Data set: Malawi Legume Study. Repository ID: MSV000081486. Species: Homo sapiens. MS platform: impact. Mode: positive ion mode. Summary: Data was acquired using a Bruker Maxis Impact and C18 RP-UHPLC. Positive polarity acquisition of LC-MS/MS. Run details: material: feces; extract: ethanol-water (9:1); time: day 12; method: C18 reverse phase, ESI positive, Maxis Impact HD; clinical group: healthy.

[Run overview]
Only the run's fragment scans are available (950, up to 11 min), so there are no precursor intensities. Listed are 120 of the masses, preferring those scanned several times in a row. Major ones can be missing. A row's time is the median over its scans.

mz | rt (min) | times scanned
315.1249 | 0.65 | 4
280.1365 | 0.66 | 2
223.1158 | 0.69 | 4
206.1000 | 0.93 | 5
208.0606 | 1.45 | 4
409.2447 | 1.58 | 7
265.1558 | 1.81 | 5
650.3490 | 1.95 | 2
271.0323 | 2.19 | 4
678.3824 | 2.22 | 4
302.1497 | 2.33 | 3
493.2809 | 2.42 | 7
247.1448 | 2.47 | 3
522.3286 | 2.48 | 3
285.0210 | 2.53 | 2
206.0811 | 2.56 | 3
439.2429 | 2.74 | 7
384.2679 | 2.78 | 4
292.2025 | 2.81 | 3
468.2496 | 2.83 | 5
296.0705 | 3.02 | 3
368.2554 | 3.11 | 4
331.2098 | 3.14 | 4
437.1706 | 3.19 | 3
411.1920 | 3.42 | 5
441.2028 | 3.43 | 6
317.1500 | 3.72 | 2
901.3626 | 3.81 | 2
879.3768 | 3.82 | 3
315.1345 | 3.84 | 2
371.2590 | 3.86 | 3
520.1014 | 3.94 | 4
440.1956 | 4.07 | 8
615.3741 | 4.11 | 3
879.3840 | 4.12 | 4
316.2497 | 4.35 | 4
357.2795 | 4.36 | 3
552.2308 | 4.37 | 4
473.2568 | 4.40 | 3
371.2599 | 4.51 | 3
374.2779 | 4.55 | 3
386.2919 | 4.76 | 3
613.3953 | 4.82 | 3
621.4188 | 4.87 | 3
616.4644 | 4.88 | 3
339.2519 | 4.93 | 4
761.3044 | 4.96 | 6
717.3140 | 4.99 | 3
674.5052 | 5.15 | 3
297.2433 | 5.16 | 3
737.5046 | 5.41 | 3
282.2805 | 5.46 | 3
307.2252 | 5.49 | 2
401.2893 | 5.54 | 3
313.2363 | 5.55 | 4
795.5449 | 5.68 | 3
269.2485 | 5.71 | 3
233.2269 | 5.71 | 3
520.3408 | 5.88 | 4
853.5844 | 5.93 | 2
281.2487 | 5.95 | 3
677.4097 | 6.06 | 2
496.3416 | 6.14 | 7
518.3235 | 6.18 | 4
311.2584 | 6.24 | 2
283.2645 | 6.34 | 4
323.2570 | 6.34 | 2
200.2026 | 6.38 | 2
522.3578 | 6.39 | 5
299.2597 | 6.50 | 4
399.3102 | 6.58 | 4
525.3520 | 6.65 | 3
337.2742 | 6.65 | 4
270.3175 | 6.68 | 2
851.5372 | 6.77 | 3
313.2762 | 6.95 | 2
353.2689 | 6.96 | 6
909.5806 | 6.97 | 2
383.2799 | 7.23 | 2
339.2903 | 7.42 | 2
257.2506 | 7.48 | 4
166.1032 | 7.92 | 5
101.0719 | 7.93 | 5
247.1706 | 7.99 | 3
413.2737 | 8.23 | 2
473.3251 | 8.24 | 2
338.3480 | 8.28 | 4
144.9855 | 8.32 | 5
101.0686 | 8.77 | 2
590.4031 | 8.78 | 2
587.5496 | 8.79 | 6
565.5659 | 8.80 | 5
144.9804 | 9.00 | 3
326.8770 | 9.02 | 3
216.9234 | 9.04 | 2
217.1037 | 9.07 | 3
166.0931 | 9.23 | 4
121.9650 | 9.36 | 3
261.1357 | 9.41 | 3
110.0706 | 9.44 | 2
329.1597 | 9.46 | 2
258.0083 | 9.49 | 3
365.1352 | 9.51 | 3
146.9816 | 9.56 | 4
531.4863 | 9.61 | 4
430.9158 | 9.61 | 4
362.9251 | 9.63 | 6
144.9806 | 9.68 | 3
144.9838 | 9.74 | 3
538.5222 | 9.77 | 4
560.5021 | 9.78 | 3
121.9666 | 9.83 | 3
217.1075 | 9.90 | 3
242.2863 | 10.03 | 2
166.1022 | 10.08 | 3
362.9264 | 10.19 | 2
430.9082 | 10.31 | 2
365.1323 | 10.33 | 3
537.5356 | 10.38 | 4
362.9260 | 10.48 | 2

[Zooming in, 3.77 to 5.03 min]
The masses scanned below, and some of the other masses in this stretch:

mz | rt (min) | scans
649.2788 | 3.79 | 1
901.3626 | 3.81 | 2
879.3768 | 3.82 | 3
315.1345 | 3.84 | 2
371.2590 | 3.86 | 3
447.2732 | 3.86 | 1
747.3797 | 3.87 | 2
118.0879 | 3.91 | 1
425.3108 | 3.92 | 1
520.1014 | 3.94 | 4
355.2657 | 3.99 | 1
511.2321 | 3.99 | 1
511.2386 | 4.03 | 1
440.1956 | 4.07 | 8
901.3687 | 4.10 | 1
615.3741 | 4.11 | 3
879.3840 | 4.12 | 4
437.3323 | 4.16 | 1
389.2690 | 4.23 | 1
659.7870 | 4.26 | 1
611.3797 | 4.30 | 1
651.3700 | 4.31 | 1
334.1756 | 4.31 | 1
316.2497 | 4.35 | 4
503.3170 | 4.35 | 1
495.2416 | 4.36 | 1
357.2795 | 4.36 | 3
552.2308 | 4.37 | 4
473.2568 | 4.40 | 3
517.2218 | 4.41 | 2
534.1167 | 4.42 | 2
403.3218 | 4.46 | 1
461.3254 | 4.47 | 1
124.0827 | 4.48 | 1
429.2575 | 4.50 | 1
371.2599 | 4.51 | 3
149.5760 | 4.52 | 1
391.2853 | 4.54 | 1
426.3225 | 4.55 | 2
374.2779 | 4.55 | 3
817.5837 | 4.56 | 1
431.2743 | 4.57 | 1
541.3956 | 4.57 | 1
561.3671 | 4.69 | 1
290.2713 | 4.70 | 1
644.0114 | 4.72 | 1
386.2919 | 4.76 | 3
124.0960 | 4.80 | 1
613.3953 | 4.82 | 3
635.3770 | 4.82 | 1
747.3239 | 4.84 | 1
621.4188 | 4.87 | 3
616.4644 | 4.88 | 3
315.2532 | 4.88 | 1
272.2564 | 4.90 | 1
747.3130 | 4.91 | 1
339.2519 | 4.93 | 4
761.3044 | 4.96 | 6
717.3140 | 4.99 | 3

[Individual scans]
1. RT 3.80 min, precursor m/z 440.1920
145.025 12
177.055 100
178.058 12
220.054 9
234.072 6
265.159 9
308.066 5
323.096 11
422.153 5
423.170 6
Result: Tentative composition C21H30NO9+. This scan alone may not settle the call. Estimated probability 0.72.
Annotated peaks:
177.055 = C10H9O3+
265.159 = C19H21O+

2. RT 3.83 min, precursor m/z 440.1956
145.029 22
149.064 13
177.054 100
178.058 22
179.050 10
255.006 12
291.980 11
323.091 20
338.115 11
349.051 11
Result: Tentative composition C21H30NO9+. This scan alone may not settle the call. Estimated probability 0.67.
Annotated peaks:
145.029 = C9H5O2+
177.054 = C10H9O3+
179.050 = C13H7O+
323.091 = C19H15O5+

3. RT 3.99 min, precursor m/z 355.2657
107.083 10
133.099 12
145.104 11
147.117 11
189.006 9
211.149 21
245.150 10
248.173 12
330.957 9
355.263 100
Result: Ion formula C24H35O2+; adduct and structure open. This scan alone may not settle the call.

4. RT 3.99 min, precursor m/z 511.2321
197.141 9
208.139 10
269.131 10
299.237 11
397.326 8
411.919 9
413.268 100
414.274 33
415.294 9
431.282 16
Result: Likely formula C24H40O8S ([M+Na]+, ion C24H40NaO8S+). Estimated probability 0.75.
Annotated peaks:
413.268 = C24H38NaO4+ (loss of H2O4S)

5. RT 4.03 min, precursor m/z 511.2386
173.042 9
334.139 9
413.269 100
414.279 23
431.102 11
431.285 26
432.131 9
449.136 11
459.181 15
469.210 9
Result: Likely formula C24H40O8S ([M+Na]+, ion C24H40NaO8S+). This scan alone may not settle the call. Estimated probability 0.72.
Annotated peaks:
413.269 = C24H38NaO4+ (loss of H2O4S)

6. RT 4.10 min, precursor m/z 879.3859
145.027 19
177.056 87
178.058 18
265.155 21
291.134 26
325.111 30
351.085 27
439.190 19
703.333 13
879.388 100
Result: Likely formula C48H54N4O12 ([M+H]+, ion C48H55N4O12+). Estimated probability 0.82.
Annotated peaks:
177.056 = C10H9O3+
265.155 = C14H21N2O3+
291.134 = C15H19N2O4+
879.388 = C48H55N4O12+ (precursor)

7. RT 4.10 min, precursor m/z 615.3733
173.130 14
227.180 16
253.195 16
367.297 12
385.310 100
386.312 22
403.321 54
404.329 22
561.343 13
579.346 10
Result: Ion formula C32H55O11+; adduct and structure open. Estimated probability 0.91. Likely class: Steroids and steroid derivatives.
Annotated peaks:
227.180 = C17H23+
253.195 = C19H25+
385.310 = C26H41O2+
403.321 = C26H43O3+
561.343 = C32H49O8+ (loss of 3 H2O)

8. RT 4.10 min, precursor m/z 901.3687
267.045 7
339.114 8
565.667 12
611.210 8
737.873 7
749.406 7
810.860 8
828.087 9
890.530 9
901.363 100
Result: Comes out with scan 6, and together they fit one molecule, C48H54N4O12, as [M+H]+ there and [M+Na]+ here. So this ion is probably C48H54N4NaO12+.

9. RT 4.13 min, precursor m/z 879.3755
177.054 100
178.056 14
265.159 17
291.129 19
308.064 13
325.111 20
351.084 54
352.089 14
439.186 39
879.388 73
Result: Likely formula C48H54N4O12 ([M+H]+, ion C48H55N4O12+). This scan alone may not settle the call. Estimated probability 0.80.
Annotated peaks:
177.054 = C10H9O3+
265.159 = C19H21O+
291.129 = C10H19N4O6+
308.064 = C10H14NO10+
879.388 = C48H55N4O12+ (precursor)

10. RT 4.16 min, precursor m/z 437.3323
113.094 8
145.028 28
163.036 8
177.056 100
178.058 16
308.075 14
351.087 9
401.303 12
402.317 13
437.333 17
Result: Not annotated.

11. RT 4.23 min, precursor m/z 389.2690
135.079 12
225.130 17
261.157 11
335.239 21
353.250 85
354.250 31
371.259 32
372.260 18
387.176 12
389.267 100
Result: Likely formula C24H36O4 ([M+H]+, ion C24H37O4+). Estimated probability 0.90.
Chance of each structure:
3,12-Diketocholanic acid, CC(CCC(=O)O)C1CCC2C3CCC4CC(=O)CCC4(C)C3CC(=O)C12C as [M+H]+ 0.35
7-Ketodeoxycholic acid, CC(CCC(=O)O)C1CCC2C3C(=O)CC4CC(O)CCC4(C)C3CC(O)C12C as [M+H-H2O]+ 0.07
3alpha-Hydroxy-15-oxo-5beta-chol-8-en-24-oic Acid, CC(CCC(=O)O)C1CC(=O)C2C3=C(CCC21C)C1(C)CCC(O)CC1CC3 as [M+H]+ 0.04
something else 0.54
Annotated peaks:
335.239 = C24H31O+ (loss of 3 H2O)
353.250 = C24H33O2+ (loss of 2 H2O)
371.259 = C24H35O3+ (loss of H2O)
389.267 = C24H37O4+ (precursor)

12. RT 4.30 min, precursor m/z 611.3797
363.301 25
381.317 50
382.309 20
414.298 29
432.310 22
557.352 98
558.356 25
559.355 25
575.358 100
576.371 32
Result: Tentative composition C33H55O10+. Estimated probability 0.80.
Annotated peaks:
381.317 = C27H41O+
557.352 = C33H49O7+ (loss of 3 H2O)
575.358 = C33H51O8+ (loss of 2 H2O)

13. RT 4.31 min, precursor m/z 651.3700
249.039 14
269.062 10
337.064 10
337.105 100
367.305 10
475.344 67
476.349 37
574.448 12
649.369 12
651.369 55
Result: Tentative composition C33H56NaO11+. This scan alone may not settle the call. Estimated probability 0.72.
Annotated peaks:
475.344 = C29H47O5+ (loss of C4H9NaO6)
651.369 = C33H56NaO11+ (precursor)

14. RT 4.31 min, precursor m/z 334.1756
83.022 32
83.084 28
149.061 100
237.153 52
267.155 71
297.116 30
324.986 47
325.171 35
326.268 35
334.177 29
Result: Not annotated.

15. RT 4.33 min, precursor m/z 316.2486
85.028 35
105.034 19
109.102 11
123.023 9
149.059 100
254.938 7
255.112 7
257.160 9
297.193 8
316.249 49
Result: Tentative composition C17H34NO4+. Estimated probability 0.84.
Annotated peaks:
85.028 = C4H5O2+
105.034 = C7H5O+
109.102 = C8H13+
149.059 = C9H9O2+
316.249 = C17H34NO4+ (precursor)

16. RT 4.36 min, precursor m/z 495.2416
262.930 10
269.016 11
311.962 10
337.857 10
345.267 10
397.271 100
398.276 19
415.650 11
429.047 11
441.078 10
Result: Tentative composition C24H40NaO7S+. This scan alone may not settle the call. Estimated probability 0.85.
Chance of each structure for C24H40O7S [M+Na]+:
CC(CCC(=O)O)C1CCC2C3CCC4CC(OS(=O)(=O)O)CCC4(C)C3CC(O)C12C 0.16
Chenodeoxycholic acid sulfate, CC(CCC(=O)O)C1CCC2C3C(OS(=O)(=O)O)CC4CC(O)CCC4(C)C3CCC12C 0.04
deoxycholic acid 12-sulfate, CC(CCC(=O)O)C1CCC2C3CCC4CC(O)CCC4(C)C3CC(OS(=O)(=O)O)C12C 0.03
something else 0.77
Annotated peaks:
397.271 = C24H38NaO3+ (loss of H2O4S)

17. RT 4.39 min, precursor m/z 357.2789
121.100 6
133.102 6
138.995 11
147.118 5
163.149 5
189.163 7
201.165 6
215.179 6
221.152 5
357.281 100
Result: Ion formula C24H37O2+; adduct and structure open. Estimated probability 1.00. Likely class: Steroids and steroid derivatives. Possibly formed in the source.
Annotated peaks:
121.100 = C9H13+
133.102 = C10H13+
163.149 = C12H19+ (loss of C12H18O2)
189.163 = C14H21+ (loss of C10H16O2)
201.165 = C15H21+ (loss of C9H16O2)
215.179 = C16H23+ (loss of C8H14O2)
221.152 = C14H21O2+ (loss of C10H16)

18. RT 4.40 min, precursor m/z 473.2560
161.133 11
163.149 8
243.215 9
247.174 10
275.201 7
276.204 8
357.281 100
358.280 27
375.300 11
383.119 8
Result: Likely formula C24H40O7S ([M+H]+, ion C24H41O7S+). Estimated probability 0.97. Likely class: Steroids and steroid derivatives.
Chance of each structure for C24H40O7S [M+H]+:
Chenodeoxycholic acid sulfate, CC(CCC(=O)O)C1CCC2C3C(OS(=O)(=O)O)CC4CC(O)CCC4(C)C3CCC12C 0.06
Ursodeoxycholic acid 3-sulfate, CC(CCC(=O)O)C1CCC2C3C(O)CC4CC(OS(=O)(=O)O)CCC4(C)C3CCC12C 0.05
CC(CCC(=O)O)C1CCC2C3CCC4CC(OS(=O)(=O)O)CCC4(C)C3CC(O)C12C 0.03
something else 0.86
Annotated peaks:
161.133 = C12H17+
163.149 = C12H19+
243.215 = C15H31S+
247.174 = C13H27O2S+
275.201 = C18H27O2+ (loss of C6H14O5S)
357.281 = C21H41O2S+ (loss of C3O5)

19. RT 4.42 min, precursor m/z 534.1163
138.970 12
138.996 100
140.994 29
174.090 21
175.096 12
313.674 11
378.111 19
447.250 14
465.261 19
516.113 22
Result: Tentatively INDOMETHACIN glucuronide, COc1ccc2c(c1)c(CC(=O)OC1OC(C(=O)O)C(O)C(O)C1O)c(C)n2C(=O)c1ccc(Cl)cc1 or a related isomer (C25H24ClNO10, [M+H]+). Estimated probability 0.61.
Chance of each structure for C25H24ClNO10 [M+H]+:
INDOMETHACIN glucuronide, COc1ccc2c(c1)c(CC(=O)OC1OC(C(=O)O)C(O)C(O)C1O)c(C)n2C(=O)c1ccc(Cl)cc1 0.47
something else 0.53
Annotated peaks:
138.996 = C7H4ClO+
140.994 = C3H6ClO4+
175.096 = C8H15O4+
378.111 = C19H21ClNO5+ (loss of C6H4O5)

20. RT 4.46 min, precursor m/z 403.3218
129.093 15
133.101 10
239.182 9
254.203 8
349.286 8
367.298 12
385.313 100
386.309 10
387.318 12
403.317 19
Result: Ion formula C26H43O3+; adduct and structure open. Estimated probability 0.91.
Chance of each structure for C26H42O3 [M+H]+:
CC(=O)C12CCCCC1CC1C3CC(C)C4(O)CC(O)CCC4(C)C3CCC12C 0.05
CC(CCCC(C)(C)O)C1CCC2C(C=CC3=CC(O)CC(O)C3)=CCCC21C 0.04
CC(CCCC(C)(C)O)C1CCC2C(=CC=C3CC(O)CCC3=O)CCCC21C 0.04
something else 0.87
Annotated peaks:
133.101 = C10H13+
367.298 = C26H39O+ (loss of 2 H2O)
385.313 = C26H41O2+ (loss of H2O)
403.317 = C26H43O3+ (precursor)

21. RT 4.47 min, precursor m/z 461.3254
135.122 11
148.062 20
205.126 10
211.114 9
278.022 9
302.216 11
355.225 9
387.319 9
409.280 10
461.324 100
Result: Tentative composition C28H45O5+. This scan alone may not settle the call.

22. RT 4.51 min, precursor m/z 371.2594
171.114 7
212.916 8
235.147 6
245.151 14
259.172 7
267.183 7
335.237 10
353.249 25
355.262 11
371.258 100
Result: Tentative composition C24H35O3+.

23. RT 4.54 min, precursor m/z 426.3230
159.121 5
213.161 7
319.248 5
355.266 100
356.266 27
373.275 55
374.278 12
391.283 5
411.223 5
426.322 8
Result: [M+NH4]+ of C24H40O5: cholic acid, CC(CCC(=O)O)C1CCC2C3C(O)CC4CC(O)CCC4(C)C3CC(O)C12C, or an isomer much like it. Estimated probability 0.96. Likely class: Steroids and steroid derivatives.
Chance of each structure for C24H40O5 [M+NH4]+:
cholic acid, CC(CCC(=O)O)C1CCC2C3C(O)CC4CC(O)CCC4(C)C3CC(O)C12C 0.44
Muricholic acid, CC(CCC(=O)O)C1CCC2C3C(O)C(O)C4CC(O)CCC4(C)C3CCC12C 0.10
CC(CCC(=O)O)C1C(O)CC2C3C(O)CC4CCCCC4(C)C3CC(O)C21C 0.07
CC(CCC(=O)O)C1CC(O)C2C3CCC4CC(O)CCC4(C)C3C(O)CC12C 0.05
1,3,12-Trihydroxycholan-24-oic acid, CC(CCC(=O)O)C1CCC2C3CCC4CC(O)CC(O)C4(C)C3CC(O)C12C 0.04
something else 0.30
Annotated peaks:
319.248 = C17H35O5+ (loss of C7H9N)
355.266 = C24H35O2+
373.275 = C24H37O3+ (loss of 2 H2O + NH3)
391.283 = C24H39O4+ (loss of H2O + NH3)
426.322 = C24H44NO5+ (precursor)

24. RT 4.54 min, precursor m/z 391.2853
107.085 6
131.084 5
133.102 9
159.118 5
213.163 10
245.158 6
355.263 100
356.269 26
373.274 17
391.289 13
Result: Appears at about the same time as scan 23, and the two masses fit one molecule, C24H40O5, as [M+NH4]+ there and [M+H-H2O]+ here. The ion is then C24H39O4+.
Annotated peaks:
107.085 = C8H11+
133.102 = C10H13+
159.118 = C12H15+
213.163 = C16H21+ (loss of C8H18O4)
355.263 = C24H35O2+ (loss of 2 H2O)
373.274 = C24H37O3+ (loss of H2O)
391.289 = C24H39O4+ (precursor)

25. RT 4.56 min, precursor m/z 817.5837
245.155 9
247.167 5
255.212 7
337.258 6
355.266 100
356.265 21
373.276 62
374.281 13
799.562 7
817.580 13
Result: Comes out with scan 23, and together they fit one molecule, C24H40O5, as [M+NH4]+ there and [2M+H]+ here. That would make the ion C48H81O10+.
Annotated peaks:
245.155 = C16H21O2+
255.212 = C19H27+
337.258 = C17H37O6+
355.266 = C24H35O2+
373.276 = C24H37O3+
817.580 = C48H81O10+ (precursor)

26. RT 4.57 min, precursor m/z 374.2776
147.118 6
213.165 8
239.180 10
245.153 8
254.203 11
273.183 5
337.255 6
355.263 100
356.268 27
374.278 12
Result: Formula candidates: C22H36N3O2+ 0.69. Top candidate: [M+H]+ of C22H35N3O2. Assuming C22H36N3O2+: assigned product ions: 245.153 C16H21O2+, 239.180 C18H23+, 213.165 C16H21+, 147.118 C11H15+.

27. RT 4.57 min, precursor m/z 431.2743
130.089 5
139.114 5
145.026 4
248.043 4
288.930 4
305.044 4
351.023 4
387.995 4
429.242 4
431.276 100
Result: Tentative composition C24H40NaO5+. This scan alone may not settle the call.

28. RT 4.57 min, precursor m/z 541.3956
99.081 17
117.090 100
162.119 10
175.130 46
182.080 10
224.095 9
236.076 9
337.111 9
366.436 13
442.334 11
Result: Ion formula C27H57O10+; adduct and structure open.

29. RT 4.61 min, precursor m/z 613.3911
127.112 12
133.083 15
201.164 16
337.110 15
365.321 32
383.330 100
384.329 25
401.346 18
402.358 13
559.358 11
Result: Ion formula C33H57O10+; adduct and structure open. This scan alone may not settle the call. Estimated probability 0.90.
Annotated peaks:
127.112 = C8H15O+
201.164 = C15H21+
383.330 = C27H43O+

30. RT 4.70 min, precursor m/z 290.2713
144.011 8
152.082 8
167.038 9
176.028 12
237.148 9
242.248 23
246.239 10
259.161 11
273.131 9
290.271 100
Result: Tentative composition C16H36NO3+. This scan alone may not settle the call.

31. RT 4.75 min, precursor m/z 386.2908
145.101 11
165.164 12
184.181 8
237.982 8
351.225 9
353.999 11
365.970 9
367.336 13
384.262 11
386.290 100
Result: Tentative composition C21H40NO5+. This scan alone may not settle the call.

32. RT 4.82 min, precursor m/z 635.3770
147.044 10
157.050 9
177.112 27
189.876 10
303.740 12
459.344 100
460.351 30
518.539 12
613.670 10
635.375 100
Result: Likely formula C33H56O10 ([M+Na]+, ion C33H56NaO10+). This scan alone may not settle the call. Estimated probability 0.71.
Annotated peaks:
147.044 = C9H7O2+
157.050 = C7H9O4+
177.112 = C8H17O4+
459.344 = C27H48NaO4+ (loss of C6H8O6)
635.375 = C33H56NaO10+ (precursor)

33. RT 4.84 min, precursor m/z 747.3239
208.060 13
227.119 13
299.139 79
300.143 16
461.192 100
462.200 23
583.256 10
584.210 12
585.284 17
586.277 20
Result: Tentative composition C39H47N4O11+. This scan alone may not settle the call. Estimated probability 0.69.
Chance of each structure for C39H46N4O11 [M+H]+:
C=CC1=C(C)C(=Cc2[nH]c(Cc3[nH]c(C=C4NC(=O)C(C)=C4C=C)c(C)c3CCC(=O)OCC3OC(O)C(O)C(O)C3O)c(CCC(=O)O)c2C)NC1=O 0.25
C=CC1=C(C)C(=Cc2[nH]c(Cc3[nH]c(C=C4NC(=O)C(C)=C4C=C)c(C)c3CCC(=O)O)c(CCC(=O)OC3OC(CO)C(O)C(O)C3O)c2C)NC1=O 0.13
something else 0.62
Annotated peaks:
208.060 = C10H10NO4+
227.119 = C14H15N2O+
299.139 = C17H19N2O3+
461.192 = C23H29N2O8+

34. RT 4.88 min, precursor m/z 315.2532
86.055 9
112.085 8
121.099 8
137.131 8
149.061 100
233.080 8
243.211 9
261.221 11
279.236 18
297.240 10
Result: Likely formula C18H34O4 ([M+H]+, ion C18H35O4+).

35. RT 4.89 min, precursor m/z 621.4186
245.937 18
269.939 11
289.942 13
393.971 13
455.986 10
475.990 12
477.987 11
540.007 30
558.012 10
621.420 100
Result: Ion formula C30H62NaO11+; adduct and structure open. Another ion of the same compound would help confirm this. Some main peaks are unassigned, so the spectrum may be mixed.

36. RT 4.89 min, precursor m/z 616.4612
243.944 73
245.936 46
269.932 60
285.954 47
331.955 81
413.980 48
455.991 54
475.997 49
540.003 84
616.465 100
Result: Tentative composition C30H66NO11+. This scan alone may not settle the call. Some main peaks are unassigned, so the spectrum may be mixed.

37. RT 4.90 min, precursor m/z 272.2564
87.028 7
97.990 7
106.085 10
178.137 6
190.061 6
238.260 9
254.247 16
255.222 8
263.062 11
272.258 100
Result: Tentative composition C16H34NO2+. This scan alone may not settle the call.

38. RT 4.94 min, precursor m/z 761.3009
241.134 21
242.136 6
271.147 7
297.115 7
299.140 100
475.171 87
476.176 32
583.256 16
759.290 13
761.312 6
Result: Likely formula C39H44N4O12 ([M+H]+, ion C39H45N4O12+). This scan alone may not settle the call. Estimated probability 0.70.
Chance of each structure for C39H44N4O12 [M+H]+:
Bilirubin glucuronide, C=CC1=C(C)C(=Cc2[nH]c(Cc3[nH]c(C=C4NC(=O)C(C)=C4C=C)c(C)c3CCC(=O)O)c(CCC(=O)OC3OC(C(=O)O)C(O)C(O)C3O)c2C)NC1=O 0.16
mono(glucosyluronic acid)bilirubin, C=CC1=C(C)C(=Cc2[nH]c(Cc3[nH]c(C=C4NC(=O)C(C)=C4C=C)c(C)c3CCC(=O)OC3OC(C(=O)O)C(O)C(O)C3O)c(CCC(=O)O)c2C)NC1=O 0.09
C=CC1=C(C)C(=CC2=NC(Cc3[nH]c(C=C4NC(=O)C(C)=C4C=C)c(C)c3CCC(=O)OC3OC(C(=O)O)C(O)C(O)C3O)C(CCC(=O)O)=C2C)NC1=O 0.04
C=CC1=C(C)C(=Cc2[nH]c(Cc3[nH]c(C=C4NC(=O)C(C)=C4C=C)c(C)c3CCC(=O)OC3C(O)C(O)OC(C(=O)O)C3O)c(CCC(=O)O)c2C)NC1=O 0.03
something else 0.68
Annotated peaks:
241.134 = C15H17N2O+
271.147 = C21H19+
297.115 = C19H13N4+
299.140 = C17H19N2O3+
761.312 = C39H45N4O12+ (precursor)

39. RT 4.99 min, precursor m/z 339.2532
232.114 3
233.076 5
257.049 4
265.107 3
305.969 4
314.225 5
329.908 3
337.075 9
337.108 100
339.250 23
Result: Tentative composition C18H36NaO4+. This scan alone may not settle the call. Some main peaks are unassigned, so the spectrum may be mixed.

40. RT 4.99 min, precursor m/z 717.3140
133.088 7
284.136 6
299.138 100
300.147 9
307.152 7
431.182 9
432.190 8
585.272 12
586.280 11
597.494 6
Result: Tentative composition C38H45N4O10+. This scan alone may not settle the call. Estimated probability 0.70.
Chance of each structure for C38H44N4O10 [M+H]+:
C=CC1=C(C)C(=Cc2[nH]c(Cc3[nH]c(C=C4NC(=O)C(C)=C4C=C)c(C)c3CCC(=O)O)c(CCC(=O)OC3OCC(O)C(O)C3O)c2C)NC1=O 0.25
something else 0.75
Annotated peaks:
284.136 = C10H22NO8+
299.138 = C17H19N2O3+
307.152 = C12H23N2O7+
431.182 = C22H27N2O7+
585.272 = C33H37N4O6+ (loss of C5H8O4)

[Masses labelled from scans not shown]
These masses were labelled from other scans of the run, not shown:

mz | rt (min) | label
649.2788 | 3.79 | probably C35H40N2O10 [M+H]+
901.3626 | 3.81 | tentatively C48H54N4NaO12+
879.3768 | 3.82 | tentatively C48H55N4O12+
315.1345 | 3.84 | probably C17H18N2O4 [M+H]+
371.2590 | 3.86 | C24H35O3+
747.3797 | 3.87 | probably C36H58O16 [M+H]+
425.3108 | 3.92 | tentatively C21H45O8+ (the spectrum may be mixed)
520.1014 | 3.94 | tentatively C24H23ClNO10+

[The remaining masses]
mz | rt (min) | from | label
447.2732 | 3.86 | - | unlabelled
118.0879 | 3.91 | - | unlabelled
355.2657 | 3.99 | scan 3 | probably C24H35O2+
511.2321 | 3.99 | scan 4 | probably C24H40O8S [M+Na]+
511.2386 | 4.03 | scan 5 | probably C24H40O8S [M+Na]+
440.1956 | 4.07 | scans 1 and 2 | tentatively C21H30NO9+
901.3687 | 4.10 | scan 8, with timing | probably [M+Na]+ of the molecule that gives 879.3840 (C48H54N4O12)
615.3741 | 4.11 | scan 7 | C32H55O11+
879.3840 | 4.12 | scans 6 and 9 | probably C48H54N4O12 [M+H]+
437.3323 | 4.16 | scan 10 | unlabelled
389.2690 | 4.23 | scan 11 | probably C24H36O4 [M+H]+
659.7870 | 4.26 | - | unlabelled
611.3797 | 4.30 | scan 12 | tentatively C33H55O10+
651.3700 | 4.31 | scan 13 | tentatively C33H56NaO11+
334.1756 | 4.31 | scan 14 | unlabelled
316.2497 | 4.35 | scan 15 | tentatively C17H34NO4+
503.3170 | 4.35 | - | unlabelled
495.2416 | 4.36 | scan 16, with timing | probably [M+Na]+ of the molecule that gives 473.2568 (C24H40O7S)
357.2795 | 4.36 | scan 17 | C24H37O2+
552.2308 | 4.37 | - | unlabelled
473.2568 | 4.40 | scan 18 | probably C24H40O7S [M+H]+
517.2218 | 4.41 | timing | probably [M+2Na-H]+ of the molecule that gives 473.2568 (C24H40O7S)
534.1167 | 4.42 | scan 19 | tentatively INDOMETHACIN glucuronide or an isomer, C25H24ClNO10 [M+H]+
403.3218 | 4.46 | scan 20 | C26H43O3+
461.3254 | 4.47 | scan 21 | tentatively C28H45O5+
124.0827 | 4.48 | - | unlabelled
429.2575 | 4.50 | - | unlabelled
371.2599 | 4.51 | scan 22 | tentatively C24H35O3+
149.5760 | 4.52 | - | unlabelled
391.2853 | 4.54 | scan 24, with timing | probably [M+H-H2O]+ of the molecule that gives 426.3225 (cholic acid or an isomer)
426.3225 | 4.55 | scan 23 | cholic acid or an isomer, C24H40O5 [M+NH4]+
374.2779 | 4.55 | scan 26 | unlabelled
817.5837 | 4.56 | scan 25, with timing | probably [2M+H]+ of the molecule that gives 426.3225 (cholic acid or an isomer)
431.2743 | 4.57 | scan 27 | tentatively C24H40NaO5+
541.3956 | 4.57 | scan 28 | probably C27H57O10+
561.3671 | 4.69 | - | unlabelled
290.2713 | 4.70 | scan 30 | tentatively C16H36NO3+
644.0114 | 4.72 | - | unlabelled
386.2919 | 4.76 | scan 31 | tentatively C21H40NO5+
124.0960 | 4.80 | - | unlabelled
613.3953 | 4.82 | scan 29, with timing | probably [M+H]+ of the molecule that gives 635.3770 (C33H56O10)
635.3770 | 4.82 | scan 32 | probably C33H56O10 [M+Na]+
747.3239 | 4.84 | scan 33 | tentatively C39H47N4O11+
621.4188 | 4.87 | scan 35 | probably C30H62NaO11+ (the spectrum may be mixed)
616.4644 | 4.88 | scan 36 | tentatively C30H66NO11+ (the spectrum may be mixed)
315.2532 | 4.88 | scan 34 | probably C18H34O4 [M+H]+
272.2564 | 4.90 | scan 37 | tentatively C16H34NO2+
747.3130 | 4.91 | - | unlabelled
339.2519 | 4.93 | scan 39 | tentatively C18H36NaO4+ (the spectrum may be mixed)
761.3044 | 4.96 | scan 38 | probably C39H44N4O12 [M+H]+
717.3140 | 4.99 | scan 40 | tentatively C38H45N4O10+

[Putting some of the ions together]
- At 4.12 min, 2 masses probably come from one molecule, C48H54N4O12: 879.3840 [M+H]+ and 901.3687 [M+Na]+.
- At 4.40 min, 3 masses probably come from one molecule, C24H40O7S: 473.2568 [M+H]+, 495.2416 [M+Na]+ and 517.2218 [M+2Na-H]+.
- At 4.55 min, 3 masses probably come from one molecule, cholic acid or an isomer (C24H40O5): 426.3225 [M+NH4]+, 391.2853 [M+H-H2O]+ and 817.5837 [2M+H]+.
- At 4.82 min, 2 masses probably come from one molecule, C33H56O10: 635.3770 [M+Na]+ and 613.3953 [M+H]+.